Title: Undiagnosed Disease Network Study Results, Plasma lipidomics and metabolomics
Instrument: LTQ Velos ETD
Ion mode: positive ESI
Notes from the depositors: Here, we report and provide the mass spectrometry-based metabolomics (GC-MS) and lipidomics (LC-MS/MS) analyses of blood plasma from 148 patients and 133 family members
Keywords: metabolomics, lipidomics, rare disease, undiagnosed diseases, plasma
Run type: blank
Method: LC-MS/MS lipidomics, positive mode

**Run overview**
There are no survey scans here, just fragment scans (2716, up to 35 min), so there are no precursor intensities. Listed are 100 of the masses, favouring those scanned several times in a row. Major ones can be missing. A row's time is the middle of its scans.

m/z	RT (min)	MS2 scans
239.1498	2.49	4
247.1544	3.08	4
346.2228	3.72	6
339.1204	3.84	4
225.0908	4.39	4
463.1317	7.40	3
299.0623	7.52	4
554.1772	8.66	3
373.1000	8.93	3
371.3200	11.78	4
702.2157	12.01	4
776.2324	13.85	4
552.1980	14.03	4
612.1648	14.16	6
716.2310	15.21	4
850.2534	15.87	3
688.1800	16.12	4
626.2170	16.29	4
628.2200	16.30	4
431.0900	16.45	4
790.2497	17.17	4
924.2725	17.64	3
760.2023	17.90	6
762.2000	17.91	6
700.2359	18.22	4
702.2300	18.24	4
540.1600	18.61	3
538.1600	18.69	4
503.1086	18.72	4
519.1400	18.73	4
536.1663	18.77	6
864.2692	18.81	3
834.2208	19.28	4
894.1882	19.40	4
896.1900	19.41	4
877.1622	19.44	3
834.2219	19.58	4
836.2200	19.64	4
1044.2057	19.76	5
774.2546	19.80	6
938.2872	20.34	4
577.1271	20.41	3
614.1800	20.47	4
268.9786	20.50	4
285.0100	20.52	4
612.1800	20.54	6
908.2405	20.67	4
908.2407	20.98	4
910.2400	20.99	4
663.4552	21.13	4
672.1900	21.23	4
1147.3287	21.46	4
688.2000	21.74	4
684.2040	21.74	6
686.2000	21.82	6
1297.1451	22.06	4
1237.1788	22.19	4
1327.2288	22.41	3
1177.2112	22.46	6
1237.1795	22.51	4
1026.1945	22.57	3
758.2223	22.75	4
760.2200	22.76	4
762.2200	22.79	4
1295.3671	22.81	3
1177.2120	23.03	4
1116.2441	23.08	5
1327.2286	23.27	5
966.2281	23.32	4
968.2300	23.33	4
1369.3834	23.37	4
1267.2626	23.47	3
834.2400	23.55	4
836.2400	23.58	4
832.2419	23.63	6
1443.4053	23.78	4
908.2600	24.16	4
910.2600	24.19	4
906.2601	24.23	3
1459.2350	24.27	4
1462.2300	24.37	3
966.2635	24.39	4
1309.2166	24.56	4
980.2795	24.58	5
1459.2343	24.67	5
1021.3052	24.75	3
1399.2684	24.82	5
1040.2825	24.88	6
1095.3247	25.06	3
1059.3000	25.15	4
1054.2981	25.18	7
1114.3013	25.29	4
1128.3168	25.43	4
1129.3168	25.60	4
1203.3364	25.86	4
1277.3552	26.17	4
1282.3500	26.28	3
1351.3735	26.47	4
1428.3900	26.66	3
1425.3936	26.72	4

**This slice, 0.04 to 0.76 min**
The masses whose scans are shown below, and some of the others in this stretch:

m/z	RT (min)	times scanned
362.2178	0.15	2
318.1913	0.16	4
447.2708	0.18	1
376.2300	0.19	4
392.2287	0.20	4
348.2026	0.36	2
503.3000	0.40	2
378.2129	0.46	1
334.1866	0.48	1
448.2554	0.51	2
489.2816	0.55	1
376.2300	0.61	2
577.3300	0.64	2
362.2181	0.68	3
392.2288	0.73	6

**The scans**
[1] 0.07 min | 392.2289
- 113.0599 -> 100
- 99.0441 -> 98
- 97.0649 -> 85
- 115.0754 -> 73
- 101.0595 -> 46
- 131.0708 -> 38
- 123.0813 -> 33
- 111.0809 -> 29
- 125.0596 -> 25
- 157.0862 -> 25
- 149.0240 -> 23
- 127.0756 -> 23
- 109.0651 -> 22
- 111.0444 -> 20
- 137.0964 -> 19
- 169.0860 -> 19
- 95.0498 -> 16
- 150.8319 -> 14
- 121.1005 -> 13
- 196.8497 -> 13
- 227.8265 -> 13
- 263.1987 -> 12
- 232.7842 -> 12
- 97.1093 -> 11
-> Ion formula probably C18H34NO8+.
Peaks: 95.0498: C6H7O+; 97.0649: C6H9O+; 99.0441: C5H7O2+; 101.0595: C5H9O2+; 109.0651: C7H9O+; 111.0444: C6H7O2+; 111.0809: C7H11O+; 113.0599: C6H9O2+; 115.0754: C6H11O2+; 121.1005: C9H13+; 123.0813: C8H11O+; 125.0596: C7H9O2+; 127.0756: C7H11O2+; 131.0708: C6H11O3+; 137.0964: C9H13O+; 149.0240: C8H5O3+; 157.0862: C8H13O3+; 169.0860: C9H13O3+

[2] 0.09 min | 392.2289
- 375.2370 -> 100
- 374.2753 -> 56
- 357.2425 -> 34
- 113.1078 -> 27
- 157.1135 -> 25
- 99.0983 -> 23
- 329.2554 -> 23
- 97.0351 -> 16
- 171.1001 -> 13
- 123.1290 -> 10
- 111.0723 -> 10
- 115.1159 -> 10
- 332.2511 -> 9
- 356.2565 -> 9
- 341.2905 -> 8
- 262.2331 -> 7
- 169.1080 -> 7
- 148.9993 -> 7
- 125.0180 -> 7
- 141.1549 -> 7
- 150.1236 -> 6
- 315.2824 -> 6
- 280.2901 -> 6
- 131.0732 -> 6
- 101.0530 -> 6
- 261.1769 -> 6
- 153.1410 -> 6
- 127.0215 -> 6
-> Small ions: 169.1080 C7H13N4O+, 150.1236 C5H16N3O2+, 113.1078 C6H13N2+.

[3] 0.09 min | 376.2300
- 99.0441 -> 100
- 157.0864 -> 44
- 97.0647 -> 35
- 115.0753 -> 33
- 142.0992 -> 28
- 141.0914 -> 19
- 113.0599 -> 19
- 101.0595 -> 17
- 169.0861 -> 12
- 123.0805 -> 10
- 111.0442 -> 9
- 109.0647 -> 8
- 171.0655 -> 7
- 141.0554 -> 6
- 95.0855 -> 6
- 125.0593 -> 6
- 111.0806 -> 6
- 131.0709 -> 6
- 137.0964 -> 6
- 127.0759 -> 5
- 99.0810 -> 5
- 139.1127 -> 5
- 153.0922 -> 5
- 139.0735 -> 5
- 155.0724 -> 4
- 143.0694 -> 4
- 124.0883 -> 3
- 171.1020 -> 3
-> Tentative formulas, best first: C16H35NNaO7+, score 0.77. If right, neutral C16H35NO7, [M+Na]+. Assuming C16H35NNaO7+: assigned ions: 171.0655 C8H11O4+, 169.0861 C9H13O3+, 157.0864 C8H13O3+, 153.0922 C9H13O2+, 141.0914 C8H13O2+, 141.0554 C7H9O3+, 139.1127 C9H15O+, 139.0735 C6H12NaO2+, 137.0964 C9H13O+, 131.0709 C6H11O3+, 127.0759 C7H11O2+, 125.0593 C7H9O2+, 123.0805 C8H11O+, 115.0753 C6H11O2+, 113.0599 C6H9O2+, 111.0806 C7H11O+, 111.0442 C6H7O2+, 109.0647 C7H9O+, 101.0595 C5H9O2+, 99.0810 C6H11O+, 99.0441 C5H7O2+, 97.0647 C6H9O+, 95.0855 C7H11+.

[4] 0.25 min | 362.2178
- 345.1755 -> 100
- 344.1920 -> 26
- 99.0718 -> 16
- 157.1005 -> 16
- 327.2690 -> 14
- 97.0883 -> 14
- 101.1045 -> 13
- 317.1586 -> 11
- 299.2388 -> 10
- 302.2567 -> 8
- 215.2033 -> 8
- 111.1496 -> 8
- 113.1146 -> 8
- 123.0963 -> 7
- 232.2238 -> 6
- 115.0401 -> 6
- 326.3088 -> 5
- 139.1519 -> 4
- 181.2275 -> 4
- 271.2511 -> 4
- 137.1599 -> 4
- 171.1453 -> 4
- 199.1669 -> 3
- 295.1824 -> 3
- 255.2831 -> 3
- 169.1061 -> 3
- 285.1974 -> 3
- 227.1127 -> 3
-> Composition C17H32NO7+; not identified further. This scan alone may not settle the call.

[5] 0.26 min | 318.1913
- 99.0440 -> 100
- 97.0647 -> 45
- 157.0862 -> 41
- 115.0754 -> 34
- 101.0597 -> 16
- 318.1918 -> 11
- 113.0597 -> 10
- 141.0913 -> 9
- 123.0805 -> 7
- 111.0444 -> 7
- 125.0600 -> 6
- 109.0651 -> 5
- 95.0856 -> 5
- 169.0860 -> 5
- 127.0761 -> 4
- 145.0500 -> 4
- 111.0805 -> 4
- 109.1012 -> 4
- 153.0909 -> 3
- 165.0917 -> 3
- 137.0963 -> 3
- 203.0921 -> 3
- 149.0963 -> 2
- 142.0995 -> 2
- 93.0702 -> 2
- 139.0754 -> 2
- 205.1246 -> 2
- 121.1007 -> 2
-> Ion C15H28NO6+, likely [M+NH4]+ of C15H24O6; structure open.
Peaks: 95.0856: C7H11+; 97.0647: C6H9O+; 99.0440: C5H7O2+; 101.0597: C5H9O2+; 109.0651: C7H9O+; 109.1012: C8H13+; 111.0444: C6H7O2+; 111.0805: C7H11O+; 113.0597: C6H9O2+; 115.0754: C6H11O2+; 123.0805: C8H11O+; 125.0600: C7H9O2+; 127.0761: C7H11O2+; 141.0913: C8H13O2+; 145.0500: C6H9O4+; 157.0862: C8H13O3+; 169.0860: C9H13O3+; 318.1918: precursor
Candidates for C15H24O6 [M+NH4]+, with the chance of each: CC=COC1C(C2COC(C)(C)O2)OC2OC(C)(C)OC21: 0.11; not listed: 0.89

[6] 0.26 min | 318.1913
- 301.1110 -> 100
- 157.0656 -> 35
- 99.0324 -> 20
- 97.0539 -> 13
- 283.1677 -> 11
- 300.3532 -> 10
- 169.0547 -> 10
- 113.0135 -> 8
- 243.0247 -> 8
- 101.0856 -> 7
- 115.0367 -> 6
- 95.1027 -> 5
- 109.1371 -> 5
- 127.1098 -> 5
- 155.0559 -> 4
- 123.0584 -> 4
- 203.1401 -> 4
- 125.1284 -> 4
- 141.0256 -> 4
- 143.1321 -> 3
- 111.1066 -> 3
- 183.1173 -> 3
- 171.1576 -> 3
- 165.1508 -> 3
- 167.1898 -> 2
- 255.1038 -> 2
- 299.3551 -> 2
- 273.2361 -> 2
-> Composition C15H28NO6+; not identified further. This scan alone may not settle the call. Much of the strong signal is not assigned to this ion.

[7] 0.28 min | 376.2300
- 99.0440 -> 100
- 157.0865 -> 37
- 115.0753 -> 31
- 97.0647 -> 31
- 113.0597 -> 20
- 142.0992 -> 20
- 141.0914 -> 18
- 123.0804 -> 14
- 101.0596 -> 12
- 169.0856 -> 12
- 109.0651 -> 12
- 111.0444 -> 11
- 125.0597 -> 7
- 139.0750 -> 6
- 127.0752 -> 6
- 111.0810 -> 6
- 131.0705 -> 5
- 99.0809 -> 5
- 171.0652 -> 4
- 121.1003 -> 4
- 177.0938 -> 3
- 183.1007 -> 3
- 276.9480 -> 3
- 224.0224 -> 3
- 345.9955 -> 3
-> Tentative formulas, best first: C16H35NNaO7+, score 0.76. If right, neutral C16H35NO7, [M+Na]+. Assuming C16H35NNaO7+: fragments: 171.0652 C8H11O4+, 169.0856 C9H13O3+, 157.0865 C8H13O3+, 141.0914 C8H13O2+, 139.0750 C8H11O2+, 131.0705 C6H11O3+, 127.0752 C7H11O2+, 125.0597 C7H9O2+, 123.0804 C8H11O+, 115.0753 C6H11O2+, 113.0597 C6H9O2+, 111.0810 C7H11O+, 111.0444 C6H7O2+, 109.0651 C7H9O+, 101.0596 C5H9O2+, 99.0809 C6H11O+, 99.0440 C5H7O2+, 97.0647 C6H9O+.

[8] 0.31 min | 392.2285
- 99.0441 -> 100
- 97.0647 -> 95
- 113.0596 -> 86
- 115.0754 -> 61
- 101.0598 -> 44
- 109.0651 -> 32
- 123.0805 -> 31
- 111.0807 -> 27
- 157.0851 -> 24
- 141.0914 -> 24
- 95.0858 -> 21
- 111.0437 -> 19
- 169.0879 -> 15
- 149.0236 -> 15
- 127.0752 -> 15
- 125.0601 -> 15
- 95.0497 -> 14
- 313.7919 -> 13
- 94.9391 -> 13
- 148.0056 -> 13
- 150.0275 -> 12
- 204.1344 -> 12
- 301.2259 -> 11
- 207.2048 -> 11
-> Ion formula probably C18H34NO8+.
Peaks: 95.0497: C6H7O+; 95.0858: C7H11+; 97.0647: C6H9O+; 99.0441: C5H7O2+; 101.0598: C5H9O2+; 109.0651: C7H9O+; 111.0437: C6H7O2+; 111.0807: C7H11O+; 113.0596: C6H9O2+; 115.0754: C6H11O2+; 123.0805: C8H11O+; 125.0601: C7H9O2+; 127.0752: C7H11O2+; 141.0914: C8H13O2+; 149.0236: C8H5O3+; 169.0879: C12H11N+•

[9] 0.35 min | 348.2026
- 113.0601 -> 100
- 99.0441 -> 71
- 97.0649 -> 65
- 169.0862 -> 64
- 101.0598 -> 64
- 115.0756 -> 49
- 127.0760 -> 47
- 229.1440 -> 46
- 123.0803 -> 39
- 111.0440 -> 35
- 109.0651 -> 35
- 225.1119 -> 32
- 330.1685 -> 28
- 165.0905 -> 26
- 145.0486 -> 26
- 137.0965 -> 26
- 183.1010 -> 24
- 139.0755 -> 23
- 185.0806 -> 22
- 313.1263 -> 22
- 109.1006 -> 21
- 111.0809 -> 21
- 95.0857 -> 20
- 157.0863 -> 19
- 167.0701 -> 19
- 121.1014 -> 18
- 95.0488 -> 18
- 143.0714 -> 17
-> Ion C16H30NO7+, likely [M+NH4]+ of C16H26O7; structure open.
Peaks: 95.0488: C6H7O+; 95.0857: C7H11+; 97.0649: C6H9O+; 99.0441: C5H7O2+; 101.0598: C5H9O2+; 109.0651: C7H9O+; 109.1006: C8H13+; 111.0440: C6H7O2+; 111.0809: C7H11O+; 113.0601: C6H9O2+; 115.0756: C6H11O2+; 121.1014: C9H13+; 123.0803: C8H11O+; 127.0760: C7H11O2+; 137.0965: C9H13O+; 139.0755: C8H11O2+; 143.0714: C7H11O3+; 157.0863: C8H13O3+; 165.0905: C10H13O2+; 167.0701: C9H11O3+; 169.0862: C9H13O3+; 183.1010: C10H15O3+; 185.0806: C9H13O4+; 229.1440: C12H21O4+; 330.1685: C16H26O7+•

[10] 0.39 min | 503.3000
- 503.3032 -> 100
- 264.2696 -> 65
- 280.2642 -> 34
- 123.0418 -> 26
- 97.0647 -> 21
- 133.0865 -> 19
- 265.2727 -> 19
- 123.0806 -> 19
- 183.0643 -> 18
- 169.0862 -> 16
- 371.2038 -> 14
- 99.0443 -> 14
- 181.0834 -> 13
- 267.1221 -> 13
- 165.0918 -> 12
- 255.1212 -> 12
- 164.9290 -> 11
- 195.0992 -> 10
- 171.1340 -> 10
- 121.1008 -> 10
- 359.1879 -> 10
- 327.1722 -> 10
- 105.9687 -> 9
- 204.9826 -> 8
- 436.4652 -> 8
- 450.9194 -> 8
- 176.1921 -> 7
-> Ion formula probably C29H43O7+. This scan alone may not settle the call.

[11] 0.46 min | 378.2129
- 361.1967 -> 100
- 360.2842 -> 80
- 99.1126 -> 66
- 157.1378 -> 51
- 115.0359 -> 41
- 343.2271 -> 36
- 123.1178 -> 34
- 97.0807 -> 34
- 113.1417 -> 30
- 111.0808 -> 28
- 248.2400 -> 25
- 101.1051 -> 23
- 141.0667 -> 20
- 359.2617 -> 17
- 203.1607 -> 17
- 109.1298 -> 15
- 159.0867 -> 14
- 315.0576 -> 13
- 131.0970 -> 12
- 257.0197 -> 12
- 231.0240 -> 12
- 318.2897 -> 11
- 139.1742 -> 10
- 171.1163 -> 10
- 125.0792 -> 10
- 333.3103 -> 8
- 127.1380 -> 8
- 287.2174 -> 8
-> Small ions: 141.0667 C6H9N2O2+, 111.0808 C7H11O+.

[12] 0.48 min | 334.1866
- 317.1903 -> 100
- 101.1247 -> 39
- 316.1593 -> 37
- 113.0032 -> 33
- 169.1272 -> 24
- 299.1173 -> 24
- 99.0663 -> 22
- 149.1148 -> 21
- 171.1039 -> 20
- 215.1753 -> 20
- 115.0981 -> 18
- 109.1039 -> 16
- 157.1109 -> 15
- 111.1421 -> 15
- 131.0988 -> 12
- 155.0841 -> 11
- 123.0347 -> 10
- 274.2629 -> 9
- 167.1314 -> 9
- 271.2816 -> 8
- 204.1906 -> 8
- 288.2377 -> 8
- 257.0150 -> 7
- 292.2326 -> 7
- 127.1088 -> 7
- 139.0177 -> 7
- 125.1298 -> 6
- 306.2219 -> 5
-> Small ions: 115.0981 C4H11N4+, 99.0663 C3H7N4+.

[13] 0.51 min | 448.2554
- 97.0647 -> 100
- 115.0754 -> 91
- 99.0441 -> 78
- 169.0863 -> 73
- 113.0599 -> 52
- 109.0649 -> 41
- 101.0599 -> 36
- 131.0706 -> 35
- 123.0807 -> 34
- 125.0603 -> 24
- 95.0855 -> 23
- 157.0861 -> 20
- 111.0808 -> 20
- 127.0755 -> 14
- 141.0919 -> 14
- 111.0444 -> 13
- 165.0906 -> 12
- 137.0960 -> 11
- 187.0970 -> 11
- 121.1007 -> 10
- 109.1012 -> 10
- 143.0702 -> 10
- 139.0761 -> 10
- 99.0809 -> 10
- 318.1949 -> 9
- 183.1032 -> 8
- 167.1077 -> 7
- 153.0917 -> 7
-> Ion formula probably C21H38NO9+.
Peaks: 95.0855: C7H11+; 97.0647: C6H9O+; 99.0441: C5H7O2+; 99.0809: C6H11O+; 101.0599: C5H9O2+; 109.0649: C7H9O+; 109.1012: C8H13+; 111.0444: C6H7O2+; 111.0808: C7H11O+; 113.0599: C6H9O2+; 115.0754: C6H11O2+; 121.1007: C9H13+; 123.0807: C8H11O+; 125.0603: C7H9O2+; 127.0755: C7H11O2+; 131.0706: C6H11O3+; 137.0960: C9H13O+; 139.0761: C8H11O2+; 141.0919: C8H13O2+; 143.0702: C7H11O3+; 153.0917: C9H13O2+; 157.0861: C8H13O3+; 165.0906: C10H13O2+; 167.1077: C10H15O2+; 169.0863: C9H13O3+; 187.0970: C9H15O4+

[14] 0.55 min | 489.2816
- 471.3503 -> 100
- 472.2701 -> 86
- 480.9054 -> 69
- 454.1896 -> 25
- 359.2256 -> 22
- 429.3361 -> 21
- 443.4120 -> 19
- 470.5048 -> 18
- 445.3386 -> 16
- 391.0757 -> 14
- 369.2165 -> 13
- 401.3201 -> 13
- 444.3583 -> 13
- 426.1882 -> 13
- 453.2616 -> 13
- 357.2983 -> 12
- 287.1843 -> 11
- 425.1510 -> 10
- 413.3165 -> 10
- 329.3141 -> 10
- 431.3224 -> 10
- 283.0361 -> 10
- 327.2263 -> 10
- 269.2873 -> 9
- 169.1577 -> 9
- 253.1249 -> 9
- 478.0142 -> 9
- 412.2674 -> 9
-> Losses from the precursor: 2 H2O to 453.2616.

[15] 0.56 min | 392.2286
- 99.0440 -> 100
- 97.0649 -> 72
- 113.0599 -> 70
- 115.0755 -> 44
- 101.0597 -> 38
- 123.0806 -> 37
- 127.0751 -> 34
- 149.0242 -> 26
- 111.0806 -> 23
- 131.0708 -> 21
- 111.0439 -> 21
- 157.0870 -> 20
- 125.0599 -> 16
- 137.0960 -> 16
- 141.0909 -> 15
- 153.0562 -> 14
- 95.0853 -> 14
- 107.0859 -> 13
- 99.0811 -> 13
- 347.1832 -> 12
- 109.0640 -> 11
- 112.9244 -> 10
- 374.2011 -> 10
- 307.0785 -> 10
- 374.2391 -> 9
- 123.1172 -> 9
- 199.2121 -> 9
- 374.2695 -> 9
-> Ion formula probably C18H34NO8+.
Peaks: 95.0853: C7H11+; 97.0649: C6H9O+; 99.0440: C5H7O2+; 99.0811: C6H11O+; 101.0597: C5H9O2+; 107.0859: C8H11+; 109.0640: C7H9O+; 111.0439: C6H7O2+; 111.0806: C7H11O+; 113.0599: C6H9O2+; 115.0755: C6H11O2+; 123.0806: C8H11O+; 123.1172: C9H15+; 125.0599: C7H9O2+; 127.0751: C7H11O2+; 131.0708: C6H11O3+; 137.0960: C9H13O+; 141.0909: C8H13O2+; 149.0242: C8H5O3+; 157.0870: C8H13O3+

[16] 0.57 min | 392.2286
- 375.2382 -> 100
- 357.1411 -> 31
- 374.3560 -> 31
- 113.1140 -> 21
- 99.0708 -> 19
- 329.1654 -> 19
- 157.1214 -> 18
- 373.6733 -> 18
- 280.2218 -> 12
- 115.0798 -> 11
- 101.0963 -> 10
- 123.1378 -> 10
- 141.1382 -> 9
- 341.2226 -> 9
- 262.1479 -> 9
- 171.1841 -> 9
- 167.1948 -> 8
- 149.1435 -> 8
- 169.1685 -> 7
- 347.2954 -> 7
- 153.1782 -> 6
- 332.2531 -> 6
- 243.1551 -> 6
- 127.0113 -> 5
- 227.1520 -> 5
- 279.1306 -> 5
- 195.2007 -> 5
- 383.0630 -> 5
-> Small ions: 141.1382 C8H17N2+, 101.0963 C6H13O+.

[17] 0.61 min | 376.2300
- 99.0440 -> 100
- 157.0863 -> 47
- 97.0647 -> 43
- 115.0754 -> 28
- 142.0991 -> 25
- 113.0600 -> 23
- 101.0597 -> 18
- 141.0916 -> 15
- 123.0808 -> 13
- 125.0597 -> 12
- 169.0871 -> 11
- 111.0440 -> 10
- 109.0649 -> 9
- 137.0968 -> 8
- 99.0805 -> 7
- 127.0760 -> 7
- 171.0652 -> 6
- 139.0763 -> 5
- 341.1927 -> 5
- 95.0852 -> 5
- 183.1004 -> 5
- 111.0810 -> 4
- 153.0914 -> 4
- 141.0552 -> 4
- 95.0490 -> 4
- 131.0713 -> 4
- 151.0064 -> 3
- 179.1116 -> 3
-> Tentative formulas, best first: C16H35NNaO7+, score 0.72. If right, neutral C16H35NO7, [M+Na]+. Assuming C16H35NNaO7+: assigned product ions: 171.0652 C8H11O4+, 169.0871 C9H13O3+, 157.0863 C8H13O3+, 153.0914 C9H13O2+, 141.0916 C8H13O2+, 141.0552 C7H9O3+, 139.0763 C8H11O2+, 137.0968 C9H13O+, 127.0760 C7H11O2+, 125.0597 C7H9O2+, 123.0808 C8H11O+, 115.0754 C6H11O2+, 113.0600 C6H9O2+, 111.0810 C7H11O+, 111.0440 C6H7O2+, 109.0649 C7H9O+, 101.0597 C5H9O2+, 99.0805 C6H11O+, 99.0440 C5H7O2+, 97.0647 C6H9O+, 95.0852 C7H11+, 95.0490 C6H7O+.

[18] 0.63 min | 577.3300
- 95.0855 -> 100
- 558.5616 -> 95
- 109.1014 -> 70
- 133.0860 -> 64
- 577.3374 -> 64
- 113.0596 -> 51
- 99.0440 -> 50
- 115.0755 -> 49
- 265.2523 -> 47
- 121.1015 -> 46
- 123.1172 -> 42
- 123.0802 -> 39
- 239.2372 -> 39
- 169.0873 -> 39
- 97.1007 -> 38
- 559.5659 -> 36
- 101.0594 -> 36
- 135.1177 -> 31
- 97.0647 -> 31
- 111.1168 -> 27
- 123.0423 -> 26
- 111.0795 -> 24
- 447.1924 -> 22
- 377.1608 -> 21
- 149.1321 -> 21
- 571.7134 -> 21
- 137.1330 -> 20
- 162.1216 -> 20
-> Small ions: 149.1321 C11H17+, 137.1330 C10H17+, 135.1177 C10H15+, 133.0860 C6H13O3+, 123.1172 C9H15+, 121.1015 C9H13+, 115.0755 C6H11O2+, 113.0596 C6H9O2+, 111.1168 C8H15+, 109.1014 C8H13+, 99.0440 C5H7O2+, 97.1007 C7H13+, 97.0647 C6H9O+, 95.0855 C7H11+. Often a marker: 133.0860 (polyethylene glycol unit); isomers are possible.

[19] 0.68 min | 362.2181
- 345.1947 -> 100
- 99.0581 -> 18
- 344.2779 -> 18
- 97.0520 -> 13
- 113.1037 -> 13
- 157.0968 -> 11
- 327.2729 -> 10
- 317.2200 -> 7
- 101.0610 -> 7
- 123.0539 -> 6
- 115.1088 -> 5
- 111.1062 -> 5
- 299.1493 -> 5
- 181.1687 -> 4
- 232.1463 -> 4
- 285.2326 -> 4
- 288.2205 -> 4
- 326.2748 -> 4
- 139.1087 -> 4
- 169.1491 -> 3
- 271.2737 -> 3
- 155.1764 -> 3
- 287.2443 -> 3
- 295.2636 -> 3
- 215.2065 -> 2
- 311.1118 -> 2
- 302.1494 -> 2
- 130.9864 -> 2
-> Composition C17H32NO7+; not identified further. This scan alone may not settle the call.

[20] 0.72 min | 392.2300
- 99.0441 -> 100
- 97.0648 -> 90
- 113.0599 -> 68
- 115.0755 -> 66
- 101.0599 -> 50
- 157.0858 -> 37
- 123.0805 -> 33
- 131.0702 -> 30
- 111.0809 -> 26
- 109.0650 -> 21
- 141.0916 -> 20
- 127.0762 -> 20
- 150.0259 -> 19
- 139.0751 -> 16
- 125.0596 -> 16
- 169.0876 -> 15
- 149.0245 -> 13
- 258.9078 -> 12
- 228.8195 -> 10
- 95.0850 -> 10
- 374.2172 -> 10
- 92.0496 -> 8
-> Ion formula probably C18H34NO8+.
Peaks: 95.0850: C7H11+; 97.0648: C6H9O+; 99.0441: C5H7O2+; 101.0599: C5H9O2+; 109.0650: C7H9O+; 111.0809: C7H11O+; 113.0599: C6H9O2+; 115.0755: C6H11O2+; 123.0805: C8H11O+; 125.0596: C7H9O2+; 127.0762: C7H11O2+; 131.0702: C6H11O3+; 139.0751: C8H11O2+; 141.0916: C8H13O2+; 149.0245: C8H5O3+; 157.0858: C8H13O3+; 374.2172: C18H32NO7+

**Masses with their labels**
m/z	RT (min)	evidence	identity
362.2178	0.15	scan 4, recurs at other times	probably C17H32NO7+ (perhaps background, or a peak's tail)
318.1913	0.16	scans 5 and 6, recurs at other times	probably C15H24O6 [M+NH4]+ (perhaps background, or a peak's tail)
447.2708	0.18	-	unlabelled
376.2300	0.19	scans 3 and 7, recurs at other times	unlabelled (perhaps background, or a peak's tail)
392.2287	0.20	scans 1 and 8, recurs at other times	tentatively C18H34NO8+ (perhaps background, or a peak's tail)
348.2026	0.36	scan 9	probably C16H26O7 [M+NH4]+
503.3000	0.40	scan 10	tentatively C29H43O7+
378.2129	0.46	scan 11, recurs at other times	unlabelled (perhaps background, or a peak's tail)
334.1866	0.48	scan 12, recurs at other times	unlabelled (perhaps background, or a peak's tail)
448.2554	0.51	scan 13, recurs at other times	tentatively C21H38NO9+ (perhaps background, or a peak's tail)
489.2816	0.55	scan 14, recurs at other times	unlabelled (perhaps background, or a peak's tail)
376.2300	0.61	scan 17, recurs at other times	unlabelled (perhaps background, or a peak's tail)
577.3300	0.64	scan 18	unlabelled
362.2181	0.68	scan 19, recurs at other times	probably C17H32NO7+ (perhaps background, or a peak's tail)
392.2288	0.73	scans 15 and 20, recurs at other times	tentatively C18H34NO8+ (perhaps background, or a peak's tail)